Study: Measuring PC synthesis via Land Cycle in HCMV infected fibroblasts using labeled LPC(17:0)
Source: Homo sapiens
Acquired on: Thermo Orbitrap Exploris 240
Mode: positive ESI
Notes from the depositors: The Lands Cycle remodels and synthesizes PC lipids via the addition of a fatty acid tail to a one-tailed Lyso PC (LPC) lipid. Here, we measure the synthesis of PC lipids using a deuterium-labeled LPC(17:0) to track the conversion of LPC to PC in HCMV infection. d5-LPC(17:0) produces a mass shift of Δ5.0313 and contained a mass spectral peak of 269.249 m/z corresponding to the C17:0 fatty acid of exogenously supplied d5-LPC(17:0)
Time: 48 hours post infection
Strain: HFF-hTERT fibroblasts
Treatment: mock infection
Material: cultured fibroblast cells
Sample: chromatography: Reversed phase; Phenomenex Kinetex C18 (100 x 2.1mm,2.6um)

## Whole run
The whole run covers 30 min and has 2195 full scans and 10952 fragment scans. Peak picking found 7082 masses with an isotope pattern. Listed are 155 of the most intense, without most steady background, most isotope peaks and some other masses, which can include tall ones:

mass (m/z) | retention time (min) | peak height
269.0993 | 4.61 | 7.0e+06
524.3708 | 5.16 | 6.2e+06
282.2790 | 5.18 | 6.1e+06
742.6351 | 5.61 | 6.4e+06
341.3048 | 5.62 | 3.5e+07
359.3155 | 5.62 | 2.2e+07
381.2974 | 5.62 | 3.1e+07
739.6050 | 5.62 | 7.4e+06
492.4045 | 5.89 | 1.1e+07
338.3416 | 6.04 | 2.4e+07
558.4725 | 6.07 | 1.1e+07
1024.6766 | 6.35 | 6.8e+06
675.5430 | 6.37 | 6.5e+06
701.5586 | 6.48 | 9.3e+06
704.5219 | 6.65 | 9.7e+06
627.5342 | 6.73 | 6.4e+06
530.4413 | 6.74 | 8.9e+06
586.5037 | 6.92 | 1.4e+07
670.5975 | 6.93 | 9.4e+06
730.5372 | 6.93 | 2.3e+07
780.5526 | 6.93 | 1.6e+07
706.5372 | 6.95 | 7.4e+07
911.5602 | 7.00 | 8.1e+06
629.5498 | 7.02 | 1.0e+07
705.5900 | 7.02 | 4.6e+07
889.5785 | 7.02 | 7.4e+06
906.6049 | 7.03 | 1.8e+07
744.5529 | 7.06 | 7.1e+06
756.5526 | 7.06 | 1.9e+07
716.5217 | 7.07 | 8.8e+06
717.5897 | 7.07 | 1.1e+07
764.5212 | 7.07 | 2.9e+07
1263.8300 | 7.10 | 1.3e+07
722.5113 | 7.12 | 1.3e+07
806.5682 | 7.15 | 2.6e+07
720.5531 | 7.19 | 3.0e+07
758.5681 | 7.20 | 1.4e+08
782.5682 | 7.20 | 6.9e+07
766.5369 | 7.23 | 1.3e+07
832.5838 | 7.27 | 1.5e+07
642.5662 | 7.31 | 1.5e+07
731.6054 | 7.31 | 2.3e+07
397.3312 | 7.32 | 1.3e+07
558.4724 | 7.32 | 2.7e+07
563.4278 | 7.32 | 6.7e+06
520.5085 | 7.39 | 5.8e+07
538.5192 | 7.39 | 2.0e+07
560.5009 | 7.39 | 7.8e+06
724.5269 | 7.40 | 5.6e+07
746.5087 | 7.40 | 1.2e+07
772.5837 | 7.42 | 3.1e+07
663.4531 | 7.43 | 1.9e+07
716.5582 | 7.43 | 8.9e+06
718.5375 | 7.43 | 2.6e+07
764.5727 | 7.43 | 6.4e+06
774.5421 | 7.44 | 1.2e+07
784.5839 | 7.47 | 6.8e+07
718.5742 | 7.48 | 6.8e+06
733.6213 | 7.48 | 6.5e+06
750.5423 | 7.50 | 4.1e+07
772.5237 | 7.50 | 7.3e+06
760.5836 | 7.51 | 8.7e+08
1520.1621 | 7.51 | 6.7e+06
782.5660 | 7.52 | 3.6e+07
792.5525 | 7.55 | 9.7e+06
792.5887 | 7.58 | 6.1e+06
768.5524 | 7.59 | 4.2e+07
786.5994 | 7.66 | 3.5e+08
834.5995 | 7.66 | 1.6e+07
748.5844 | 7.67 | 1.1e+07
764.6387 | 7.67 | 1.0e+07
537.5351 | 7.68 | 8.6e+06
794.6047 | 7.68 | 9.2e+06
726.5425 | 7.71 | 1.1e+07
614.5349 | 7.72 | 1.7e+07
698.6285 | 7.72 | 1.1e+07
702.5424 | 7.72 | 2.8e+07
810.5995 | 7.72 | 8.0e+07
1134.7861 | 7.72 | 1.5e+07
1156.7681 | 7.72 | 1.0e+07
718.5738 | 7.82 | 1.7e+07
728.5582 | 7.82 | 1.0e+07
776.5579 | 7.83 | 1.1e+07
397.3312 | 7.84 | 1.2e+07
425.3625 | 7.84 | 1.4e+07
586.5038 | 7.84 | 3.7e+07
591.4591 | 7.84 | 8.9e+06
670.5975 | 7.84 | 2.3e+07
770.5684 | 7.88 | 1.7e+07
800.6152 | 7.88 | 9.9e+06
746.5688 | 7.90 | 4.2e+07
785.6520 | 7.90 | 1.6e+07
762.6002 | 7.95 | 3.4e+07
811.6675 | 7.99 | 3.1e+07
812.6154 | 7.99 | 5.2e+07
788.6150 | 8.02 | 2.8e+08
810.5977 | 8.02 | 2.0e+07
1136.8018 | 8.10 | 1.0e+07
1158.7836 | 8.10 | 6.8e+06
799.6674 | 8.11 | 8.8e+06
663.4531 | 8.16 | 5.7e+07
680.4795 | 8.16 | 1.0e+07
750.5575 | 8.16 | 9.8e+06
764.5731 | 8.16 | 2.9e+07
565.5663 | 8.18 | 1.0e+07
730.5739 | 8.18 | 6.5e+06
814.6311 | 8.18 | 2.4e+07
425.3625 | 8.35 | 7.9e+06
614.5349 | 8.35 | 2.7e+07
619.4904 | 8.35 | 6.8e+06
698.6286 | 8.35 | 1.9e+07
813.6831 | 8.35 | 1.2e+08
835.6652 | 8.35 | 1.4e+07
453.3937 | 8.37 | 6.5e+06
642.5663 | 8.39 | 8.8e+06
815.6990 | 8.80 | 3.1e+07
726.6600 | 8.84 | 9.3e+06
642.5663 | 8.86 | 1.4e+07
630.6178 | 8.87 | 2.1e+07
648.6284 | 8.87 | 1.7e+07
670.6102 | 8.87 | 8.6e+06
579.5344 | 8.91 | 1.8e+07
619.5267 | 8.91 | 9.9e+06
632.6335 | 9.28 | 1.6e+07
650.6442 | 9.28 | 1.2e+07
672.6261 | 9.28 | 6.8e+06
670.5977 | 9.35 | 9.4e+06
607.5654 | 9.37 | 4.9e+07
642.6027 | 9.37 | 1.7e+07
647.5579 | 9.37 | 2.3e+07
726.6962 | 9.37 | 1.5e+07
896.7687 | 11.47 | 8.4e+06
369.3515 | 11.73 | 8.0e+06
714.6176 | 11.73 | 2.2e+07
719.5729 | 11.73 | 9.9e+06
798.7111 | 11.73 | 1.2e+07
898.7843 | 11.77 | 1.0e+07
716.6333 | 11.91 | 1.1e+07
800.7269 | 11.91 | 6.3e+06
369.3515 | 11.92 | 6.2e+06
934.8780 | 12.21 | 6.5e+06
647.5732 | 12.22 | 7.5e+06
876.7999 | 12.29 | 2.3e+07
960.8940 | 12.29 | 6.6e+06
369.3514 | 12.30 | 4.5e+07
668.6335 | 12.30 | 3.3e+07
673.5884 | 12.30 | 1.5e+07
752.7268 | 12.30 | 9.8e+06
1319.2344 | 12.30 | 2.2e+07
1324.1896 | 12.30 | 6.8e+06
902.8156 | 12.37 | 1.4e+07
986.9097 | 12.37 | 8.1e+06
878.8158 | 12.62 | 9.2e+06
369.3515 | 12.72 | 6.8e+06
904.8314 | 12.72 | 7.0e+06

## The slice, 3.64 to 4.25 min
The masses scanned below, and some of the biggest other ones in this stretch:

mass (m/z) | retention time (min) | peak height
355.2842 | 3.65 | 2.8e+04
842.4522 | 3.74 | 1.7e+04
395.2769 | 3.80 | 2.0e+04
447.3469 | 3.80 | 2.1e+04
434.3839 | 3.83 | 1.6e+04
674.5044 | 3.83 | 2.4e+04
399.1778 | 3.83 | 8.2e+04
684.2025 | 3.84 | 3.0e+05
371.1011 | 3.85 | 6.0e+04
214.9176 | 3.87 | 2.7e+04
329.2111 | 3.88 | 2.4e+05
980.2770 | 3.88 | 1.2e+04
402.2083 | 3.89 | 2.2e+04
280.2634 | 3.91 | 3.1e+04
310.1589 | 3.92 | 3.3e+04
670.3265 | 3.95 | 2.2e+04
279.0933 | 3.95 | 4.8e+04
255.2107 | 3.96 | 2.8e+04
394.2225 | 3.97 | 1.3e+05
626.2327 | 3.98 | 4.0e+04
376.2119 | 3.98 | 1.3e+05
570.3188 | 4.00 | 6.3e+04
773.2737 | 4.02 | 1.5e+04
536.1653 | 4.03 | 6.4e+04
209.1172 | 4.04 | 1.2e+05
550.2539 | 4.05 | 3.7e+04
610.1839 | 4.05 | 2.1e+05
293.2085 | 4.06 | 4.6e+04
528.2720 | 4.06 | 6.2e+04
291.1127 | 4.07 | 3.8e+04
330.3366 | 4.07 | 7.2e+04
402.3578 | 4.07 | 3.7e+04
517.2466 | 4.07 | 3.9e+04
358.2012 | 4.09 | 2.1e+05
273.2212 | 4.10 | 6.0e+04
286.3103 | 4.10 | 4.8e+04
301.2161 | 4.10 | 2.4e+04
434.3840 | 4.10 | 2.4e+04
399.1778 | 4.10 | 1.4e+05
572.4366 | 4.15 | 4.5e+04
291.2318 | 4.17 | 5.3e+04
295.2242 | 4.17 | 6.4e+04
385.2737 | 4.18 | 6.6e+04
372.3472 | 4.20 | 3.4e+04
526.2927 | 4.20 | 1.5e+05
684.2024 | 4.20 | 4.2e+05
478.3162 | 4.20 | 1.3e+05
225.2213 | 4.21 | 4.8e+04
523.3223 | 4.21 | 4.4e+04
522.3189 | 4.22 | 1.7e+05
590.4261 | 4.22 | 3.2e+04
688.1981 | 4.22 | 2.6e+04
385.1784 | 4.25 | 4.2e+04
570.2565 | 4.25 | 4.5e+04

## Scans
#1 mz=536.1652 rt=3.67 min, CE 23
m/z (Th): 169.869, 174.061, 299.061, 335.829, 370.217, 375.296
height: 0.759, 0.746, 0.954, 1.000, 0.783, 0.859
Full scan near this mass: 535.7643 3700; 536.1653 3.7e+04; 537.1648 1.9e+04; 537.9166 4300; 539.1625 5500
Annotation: Reads as siloxane background ion. A better scan would help confirm this.

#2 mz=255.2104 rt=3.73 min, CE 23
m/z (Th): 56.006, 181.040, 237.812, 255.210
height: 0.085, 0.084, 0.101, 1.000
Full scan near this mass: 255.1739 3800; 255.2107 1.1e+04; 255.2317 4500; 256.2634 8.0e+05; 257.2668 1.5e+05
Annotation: Ion formula probably C19H27+. May be an in-source fragment.

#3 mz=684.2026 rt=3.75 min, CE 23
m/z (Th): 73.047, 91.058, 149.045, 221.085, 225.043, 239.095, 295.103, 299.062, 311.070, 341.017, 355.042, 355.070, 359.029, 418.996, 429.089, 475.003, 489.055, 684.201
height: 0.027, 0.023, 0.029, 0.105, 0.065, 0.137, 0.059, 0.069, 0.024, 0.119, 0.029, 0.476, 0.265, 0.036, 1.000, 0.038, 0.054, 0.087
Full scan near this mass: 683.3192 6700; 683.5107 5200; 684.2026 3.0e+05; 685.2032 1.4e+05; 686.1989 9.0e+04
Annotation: Reads as siloxane background ion.

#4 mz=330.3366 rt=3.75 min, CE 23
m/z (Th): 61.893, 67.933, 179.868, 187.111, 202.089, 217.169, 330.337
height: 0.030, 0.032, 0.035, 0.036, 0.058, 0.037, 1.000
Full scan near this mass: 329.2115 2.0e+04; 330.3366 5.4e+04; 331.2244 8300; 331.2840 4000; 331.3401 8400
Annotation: Ion formula probably C20H44NO2+.

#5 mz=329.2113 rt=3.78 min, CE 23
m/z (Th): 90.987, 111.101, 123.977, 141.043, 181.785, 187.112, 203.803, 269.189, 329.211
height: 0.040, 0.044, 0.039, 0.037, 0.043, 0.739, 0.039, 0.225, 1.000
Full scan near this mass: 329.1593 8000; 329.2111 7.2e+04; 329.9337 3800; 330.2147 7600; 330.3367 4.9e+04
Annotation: C21H29O3+; most likely C21H28O3 as [M+H]+. No structure assigned. Likely class: Prenol lipids. A better scan would help confirm this.
Structure candidates for C21H28O3 [M+H]+, most likely first: methyl 7-oxodehydroabietate, COC(=O)C1(C)CCCC2(C)c3ccc(C(C)C)cc3C(=O)CC12 (0.32); COC(=O)C1(C)CCCC2(C)c3cc(O)c(C(C)C)cc3C=CC12 (0.11); C=C(C)c1cc(O)cc2c1CCC1C(C)(C(=O)OC)CCCC21C (0.06); other (0.51)
Annotated peaks: 187.112 C13H15O+ (loss of C8H14O2); 329.211 C21H29O3+ (precursor)

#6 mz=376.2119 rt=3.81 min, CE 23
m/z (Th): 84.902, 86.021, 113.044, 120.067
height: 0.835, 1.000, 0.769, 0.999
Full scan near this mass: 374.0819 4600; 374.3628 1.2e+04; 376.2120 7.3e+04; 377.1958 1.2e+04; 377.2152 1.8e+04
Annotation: Ion formula probably C21H30NO5+. A better scan would help confirm this.

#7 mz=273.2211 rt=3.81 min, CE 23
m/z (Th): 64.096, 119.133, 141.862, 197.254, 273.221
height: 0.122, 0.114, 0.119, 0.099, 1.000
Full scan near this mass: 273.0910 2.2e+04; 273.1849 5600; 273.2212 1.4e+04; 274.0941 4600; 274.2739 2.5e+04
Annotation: Ion formula probably C19H29O+. The spectrum may be mixed.

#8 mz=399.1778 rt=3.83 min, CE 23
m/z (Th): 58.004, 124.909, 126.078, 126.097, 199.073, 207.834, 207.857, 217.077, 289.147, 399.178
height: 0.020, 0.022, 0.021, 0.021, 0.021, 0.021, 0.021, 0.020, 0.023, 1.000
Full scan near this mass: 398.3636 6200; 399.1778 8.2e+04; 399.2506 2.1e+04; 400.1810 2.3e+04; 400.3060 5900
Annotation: Ion formula probably C21H28NaO6+. A better scan would help confirm this.

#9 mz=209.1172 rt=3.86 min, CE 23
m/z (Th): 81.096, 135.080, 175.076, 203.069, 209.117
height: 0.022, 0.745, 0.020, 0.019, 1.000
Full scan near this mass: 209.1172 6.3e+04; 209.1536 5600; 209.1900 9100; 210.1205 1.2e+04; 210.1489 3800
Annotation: Composition C12H17O3+; not identified further.
Structure candidates for C12H16O3 [M+H]+, most likely first: ethyl 2-(4-methoxyphenyl)propanoate, CCOC(=O)C(C)c1ccc(OC)cc1 (0.10); other (0.90)
Annotated peaks: 135.080 C9H11O+ (loss of C3H6O2); 209.117 C12H17O3+ (precursor)

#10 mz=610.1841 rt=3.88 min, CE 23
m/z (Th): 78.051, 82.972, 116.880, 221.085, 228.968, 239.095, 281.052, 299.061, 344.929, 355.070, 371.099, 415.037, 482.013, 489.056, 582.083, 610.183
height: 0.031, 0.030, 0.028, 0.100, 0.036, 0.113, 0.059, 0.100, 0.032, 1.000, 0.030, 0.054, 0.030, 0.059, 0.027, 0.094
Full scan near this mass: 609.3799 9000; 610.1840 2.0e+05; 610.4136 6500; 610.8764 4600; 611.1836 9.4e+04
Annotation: Reads as siloxane background ion.

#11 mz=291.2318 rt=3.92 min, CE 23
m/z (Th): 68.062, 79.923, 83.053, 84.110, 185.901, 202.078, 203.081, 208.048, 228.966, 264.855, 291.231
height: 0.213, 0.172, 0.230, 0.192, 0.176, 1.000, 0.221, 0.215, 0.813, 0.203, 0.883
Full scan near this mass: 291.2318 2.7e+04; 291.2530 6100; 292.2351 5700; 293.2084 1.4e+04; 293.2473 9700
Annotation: Ion formula probably C19H31O2+. This ion alone may not settle the call. Some main peaks are unassigned, so the spectrum may be mixed.

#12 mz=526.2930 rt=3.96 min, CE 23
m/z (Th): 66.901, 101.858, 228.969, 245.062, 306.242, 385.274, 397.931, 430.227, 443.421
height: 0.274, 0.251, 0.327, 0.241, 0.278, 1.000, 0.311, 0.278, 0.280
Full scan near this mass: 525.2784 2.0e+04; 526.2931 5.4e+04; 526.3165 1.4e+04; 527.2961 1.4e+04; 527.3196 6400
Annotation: lysophosphatidylethanolamine; LPE 22:6; C27H44NO7P; [M+H]+.
Annotated peaks: 306.242 C19H32NO2+; 385.274 C25H37O3+ (loss of C2H8NO4P); 430.227 C25H35O4P+•

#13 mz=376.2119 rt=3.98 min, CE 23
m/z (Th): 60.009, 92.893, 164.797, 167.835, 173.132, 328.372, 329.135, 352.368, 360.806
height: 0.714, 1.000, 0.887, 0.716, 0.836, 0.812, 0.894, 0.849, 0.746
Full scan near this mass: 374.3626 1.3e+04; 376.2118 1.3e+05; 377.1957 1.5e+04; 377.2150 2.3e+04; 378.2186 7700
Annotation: Ion formula probably C21H30NO5+. A better scan would help confirm this. Some main peaks are unassigned, so the spectrum may be mixed.

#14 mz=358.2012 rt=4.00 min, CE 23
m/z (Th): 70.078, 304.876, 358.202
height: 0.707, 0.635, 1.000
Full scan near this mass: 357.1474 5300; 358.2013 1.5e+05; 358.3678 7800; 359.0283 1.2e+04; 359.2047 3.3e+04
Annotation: Ion formula probably C21H28NO4+. A better scan would help confirm this.

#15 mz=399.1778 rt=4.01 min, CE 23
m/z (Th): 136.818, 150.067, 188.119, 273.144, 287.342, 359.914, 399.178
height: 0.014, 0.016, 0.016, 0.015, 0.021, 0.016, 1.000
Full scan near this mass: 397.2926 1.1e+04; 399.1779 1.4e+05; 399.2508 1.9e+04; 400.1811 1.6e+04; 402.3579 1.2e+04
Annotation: Ion formula probably C21H28NaO6+. A better scan would help confirm this.

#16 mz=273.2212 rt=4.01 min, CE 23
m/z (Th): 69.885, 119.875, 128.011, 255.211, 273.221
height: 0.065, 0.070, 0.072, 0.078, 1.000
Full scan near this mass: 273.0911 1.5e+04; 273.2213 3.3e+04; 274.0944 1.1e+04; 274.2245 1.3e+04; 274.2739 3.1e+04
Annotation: Composition C19H29O+; not identified further.

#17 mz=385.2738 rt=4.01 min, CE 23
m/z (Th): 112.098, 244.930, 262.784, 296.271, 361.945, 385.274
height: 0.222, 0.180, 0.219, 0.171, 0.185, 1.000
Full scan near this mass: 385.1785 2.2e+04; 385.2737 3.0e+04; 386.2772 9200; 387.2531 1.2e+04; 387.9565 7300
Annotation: Appears at about the same time as scan 12, which has this ion among its fragments, so it may be a piece broken off in the ion source. Going by this scan only: Ion formula probably C25H37O3+. A better scan would help confirm this.

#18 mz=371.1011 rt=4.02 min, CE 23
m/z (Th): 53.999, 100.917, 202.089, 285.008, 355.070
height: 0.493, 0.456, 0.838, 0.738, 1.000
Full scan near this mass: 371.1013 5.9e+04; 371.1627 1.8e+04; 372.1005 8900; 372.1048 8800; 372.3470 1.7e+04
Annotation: Reads as siloxane background ion. A better scan would help confirm this.

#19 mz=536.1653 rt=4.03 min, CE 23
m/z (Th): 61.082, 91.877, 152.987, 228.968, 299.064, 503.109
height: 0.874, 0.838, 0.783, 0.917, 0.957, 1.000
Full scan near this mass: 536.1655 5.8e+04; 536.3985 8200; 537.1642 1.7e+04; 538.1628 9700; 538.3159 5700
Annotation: Reads as siloxane background ion. A better scan would help confirm this.

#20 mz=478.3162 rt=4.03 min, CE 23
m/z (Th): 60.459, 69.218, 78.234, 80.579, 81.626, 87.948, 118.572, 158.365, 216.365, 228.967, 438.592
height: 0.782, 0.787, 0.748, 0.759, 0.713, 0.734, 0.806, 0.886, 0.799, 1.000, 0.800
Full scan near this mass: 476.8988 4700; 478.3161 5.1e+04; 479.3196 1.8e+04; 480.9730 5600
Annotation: Ion formula probably C27H44NO6+. A better scan would help confirm this. Some main peaks are unassigned, so the spectrum may be mixed.

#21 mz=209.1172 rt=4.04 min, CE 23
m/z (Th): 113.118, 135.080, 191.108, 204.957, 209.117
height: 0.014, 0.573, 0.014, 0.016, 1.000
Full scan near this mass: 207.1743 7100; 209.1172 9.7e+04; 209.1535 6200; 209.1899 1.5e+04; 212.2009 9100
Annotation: C12H17O3+; most likely C12H16O3 as [M+H]+. No structure assigned.
Structure candidates for C12H16O3 [M+H]+, most likely first: ethyl 2-(4-methoxyphenyl)propanoate, CCOC(=O)C(C)c1ccc(OC)cc1 (0.10); other (0.90)
Annotated peaks: 135.080 C9H11O+ (loss of C3H6O2); 209.117 C12H17O3+ (precursor)

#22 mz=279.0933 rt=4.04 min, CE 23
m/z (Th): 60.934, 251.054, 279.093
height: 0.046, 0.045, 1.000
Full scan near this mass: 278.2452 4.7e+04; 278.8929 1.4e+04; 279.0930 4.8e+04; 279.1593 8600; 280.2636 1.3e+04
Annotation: Ion formula probably C18H16OP+. A better scan would help confirm this.

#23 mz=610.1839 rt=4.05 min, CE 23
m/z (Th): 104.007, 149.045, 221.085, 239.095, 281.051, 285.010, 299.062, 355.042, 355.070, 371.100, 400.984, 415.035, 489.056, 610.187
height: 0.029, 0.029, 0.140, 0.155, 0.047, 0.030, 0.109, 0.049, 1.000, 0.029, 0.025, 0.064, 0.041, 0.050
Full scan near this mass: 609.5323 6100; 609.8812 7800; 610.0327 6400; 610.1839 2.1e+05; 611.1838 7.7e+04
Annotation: Reads as siloxane background ion.

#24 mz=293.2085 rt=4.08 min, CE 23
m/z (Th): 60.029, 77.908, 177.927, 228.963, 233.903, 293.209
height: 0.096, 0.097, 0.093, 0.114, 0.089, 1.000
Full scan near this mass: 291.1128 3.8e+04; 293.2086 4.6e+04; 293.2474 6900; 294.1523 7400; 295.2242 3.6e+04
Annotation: Ion formula probably C16H30NaO3+. This ion alone may not settle the call.

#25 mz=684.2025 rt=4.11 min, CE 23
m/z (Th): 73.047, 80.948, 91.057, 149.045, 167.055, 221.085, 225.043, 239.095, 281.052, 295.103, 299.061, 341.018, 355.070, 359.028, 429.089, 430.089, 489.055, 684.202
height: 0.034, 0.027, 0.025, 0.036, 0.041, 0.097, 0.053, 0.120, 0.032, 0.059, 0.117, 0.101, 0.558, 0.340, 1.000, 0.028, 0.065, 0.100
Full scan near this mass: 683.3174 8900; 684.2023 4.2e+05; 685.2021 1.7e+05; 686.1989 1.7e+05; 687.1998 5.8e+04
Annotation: Reads as siloxane background ion.

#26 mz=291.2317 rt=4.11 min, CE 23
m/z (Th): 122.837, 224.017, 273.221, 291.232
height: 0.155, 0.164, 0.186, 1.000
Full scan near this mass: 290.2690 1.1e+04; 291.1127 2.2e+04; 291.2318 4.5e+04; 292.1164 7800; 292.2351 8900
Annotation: Composition C19H31O2+; not identified further.

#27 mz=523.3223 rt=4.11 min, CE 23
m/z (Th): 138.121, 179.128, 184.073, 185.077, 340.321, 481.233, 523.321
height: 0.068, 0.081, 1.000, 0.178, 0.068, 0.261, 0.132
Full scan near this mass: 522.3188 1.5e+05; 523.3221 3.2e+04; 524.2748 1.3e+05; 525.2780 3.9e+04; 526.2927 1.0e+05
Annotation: Ion formula probably C25H49NO8P+. Likely class: Glycerophospholipids. What was isolated is the M+1 isotope of that ion.

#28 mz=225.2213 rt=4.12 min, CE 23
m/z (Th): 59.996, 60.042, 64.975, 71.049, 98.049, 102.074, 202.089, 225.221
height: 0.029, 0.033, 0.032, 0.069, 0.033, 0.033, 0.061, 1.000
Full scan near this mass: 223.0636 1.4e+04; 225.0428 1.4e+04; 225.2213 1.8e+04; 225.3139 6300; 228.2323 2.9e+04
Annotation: Ion formula probably C15H29O+. A better scan would help confirm this. The spectrum may be mixed.

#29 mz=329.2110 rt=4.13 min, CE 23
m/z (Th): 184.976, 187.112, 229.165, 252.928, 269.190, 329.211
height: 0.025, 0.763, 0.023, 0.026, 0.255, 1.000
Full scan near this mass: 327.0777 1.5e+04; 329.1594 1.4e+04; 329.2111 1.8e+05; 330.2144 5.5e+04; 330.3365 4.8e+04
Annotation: Composition C21H29O3+; not identified further.
Structure candidates for C21H28O3 [M+H]+, most likely first: CCc1c(C)ccc2c1C(=O)CC1C(C)(CC(=O)O)CCCC21C (0.15); CC(=O)OC1CC(=O)C=C2C=CC3C(C(C)CC4(C)CCCC34)C21 (0.04); other (0.81)
Annotated peaks: 187.112 C13H15O+ (loss of C8H14O2); 269.190 C19H25O+ (loss of C2H4O2); 329.211 C21H29O3+ (precursor)

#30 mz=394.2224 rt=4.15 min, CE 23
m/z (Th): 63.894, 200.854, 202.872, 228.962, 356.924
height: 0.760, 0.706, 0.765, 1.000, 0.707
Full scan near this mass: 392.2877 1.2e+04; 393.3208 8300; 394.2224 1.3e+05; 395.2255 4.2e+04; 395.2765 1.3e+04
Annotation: Ion formula probably C21H32NO6+. This ion alone may not settle the call. Some main peaks are unassigned, so the spectrum may be mixed.

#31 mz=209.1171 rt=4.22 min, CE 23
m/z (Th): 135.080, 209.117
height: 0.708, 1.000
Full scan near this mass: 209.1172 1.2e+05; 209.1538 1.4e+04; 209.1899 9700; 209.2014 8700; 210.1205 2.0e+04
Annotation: Composition C12H17O3+; not identified further.
Annotated peaks: 135.080 C9H11O+ (loss of C3H6O2); 209.117 C12H17O3+ (precursor)

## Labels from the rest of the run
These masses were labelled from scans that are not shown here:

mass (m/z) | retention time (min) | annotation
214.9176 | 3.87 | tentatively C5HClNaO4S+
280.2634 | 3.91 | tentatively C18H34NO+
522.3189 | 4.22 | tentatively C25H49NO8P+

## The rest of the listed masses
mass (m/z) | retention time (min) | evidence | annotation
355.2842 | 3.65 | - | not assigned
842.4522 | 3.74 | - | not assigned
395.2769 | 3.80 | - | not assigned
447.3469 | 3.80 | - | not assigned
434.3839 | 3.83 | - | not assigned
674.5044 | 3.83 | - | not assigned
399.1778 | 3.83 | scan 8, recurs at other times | tentatively C21H28NaO6+ (perhaps background, or a peak's tail)
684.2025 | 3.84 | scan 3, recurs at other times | probably a siloxane background ion (perhaps background, or a peak's tail)
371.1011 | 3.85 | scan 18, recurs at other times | probably a siloxane background ion (perhaps background, or a peak's tail)
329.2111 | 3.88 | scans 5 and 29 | probably C21H28O3 [M+H]+
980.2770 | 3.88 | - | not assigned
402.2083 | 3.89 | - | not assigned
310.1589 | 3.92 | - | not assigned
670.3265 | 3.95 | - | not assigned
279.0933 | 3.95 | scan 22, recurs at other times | tentatively C18H16OP+ (perhaps background, or a peak's tail)
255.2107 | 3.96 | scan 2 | tentatively C19H27+
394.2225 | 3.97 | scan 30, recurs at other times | tentatively C21H32NO6+ (the spectrum may be mixed) (perhaps background, or a peak's tail)
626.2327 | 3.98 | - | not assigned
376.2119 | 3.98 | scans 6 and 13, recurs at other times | tentatively C21H30NO5+ (perhaps background, or a peak's tail)
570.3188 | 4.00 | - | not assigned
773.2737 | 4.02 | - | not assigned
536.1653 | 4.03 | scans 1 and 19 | probably a siloxane background ion
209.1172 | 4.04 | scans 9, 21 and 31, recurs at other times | probably C12H16O3 [M+H]+ (perhaps background, or a peak's tail)
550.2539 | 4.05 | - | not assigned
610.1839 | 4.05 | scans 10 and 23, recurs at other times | probably a siloxane background ion (perhaps background, or a peak's tail)
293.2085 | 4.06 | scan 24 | tentatively C16H30NaO3+
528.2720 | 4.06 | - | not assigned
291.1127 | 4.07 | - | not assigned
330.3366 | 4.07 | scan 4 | tentatively C20H44NO2+
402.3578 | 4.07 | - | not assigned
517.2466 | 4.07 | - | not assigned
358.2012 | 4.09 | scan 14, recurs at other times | tentatively C21H28NO4+ (perhaps background, or a peak's tail)
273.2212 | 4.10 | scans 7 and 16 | tentatively C19H29O+ (the spectrum may be mixed)
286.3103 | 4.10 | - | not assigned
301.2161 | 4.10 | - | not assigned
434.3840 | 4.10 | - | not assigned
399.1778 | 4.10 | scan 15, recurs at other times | tentatively C21H28NaO6+ (perhaps background, or a peak's tail)
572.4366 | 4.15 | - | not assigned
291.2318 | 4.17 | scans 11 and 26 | tentatively C19H31O2+ (the spectrum may be mixed)
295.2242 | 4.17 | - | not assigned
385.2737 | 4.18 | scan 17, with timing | C25H37O3+, probably an in-source fragment of the molecule that gives 526.2927 (LPE 22:6)
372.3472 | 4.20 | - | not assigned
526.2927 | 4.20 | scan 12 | LPE 22:6, C27H44NO7P [M+H]+
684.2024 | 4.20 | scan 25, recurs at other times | probably a siloxane background ion (perhaps background, or a peak's tail)
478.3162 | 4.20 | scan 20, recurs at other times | tentatively C27H44NO6+ (the spectrum may be mixed) (perhaps background, or a peak's tail)
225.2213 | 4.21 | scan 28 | tentatively C15H29O+ (the spectrum may be mixed)
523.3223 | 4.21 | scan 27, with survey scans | probably an isotope peak of 522.3189
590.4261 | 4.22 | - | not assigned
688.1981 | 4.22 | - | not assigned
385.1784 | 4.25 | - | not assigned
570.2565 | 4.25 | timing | probably [M+2Na-H]+ of the molecule that gives 526.2927 (LPE 22:6)

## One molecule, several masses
- At 4.20 min, 3 masses probably come from one molecule, LPE 22:6 (C27H44NO7P): 526.2927 [M+H]+, 570.2565 [M+2Na-H]+ and 385.2737 fragment.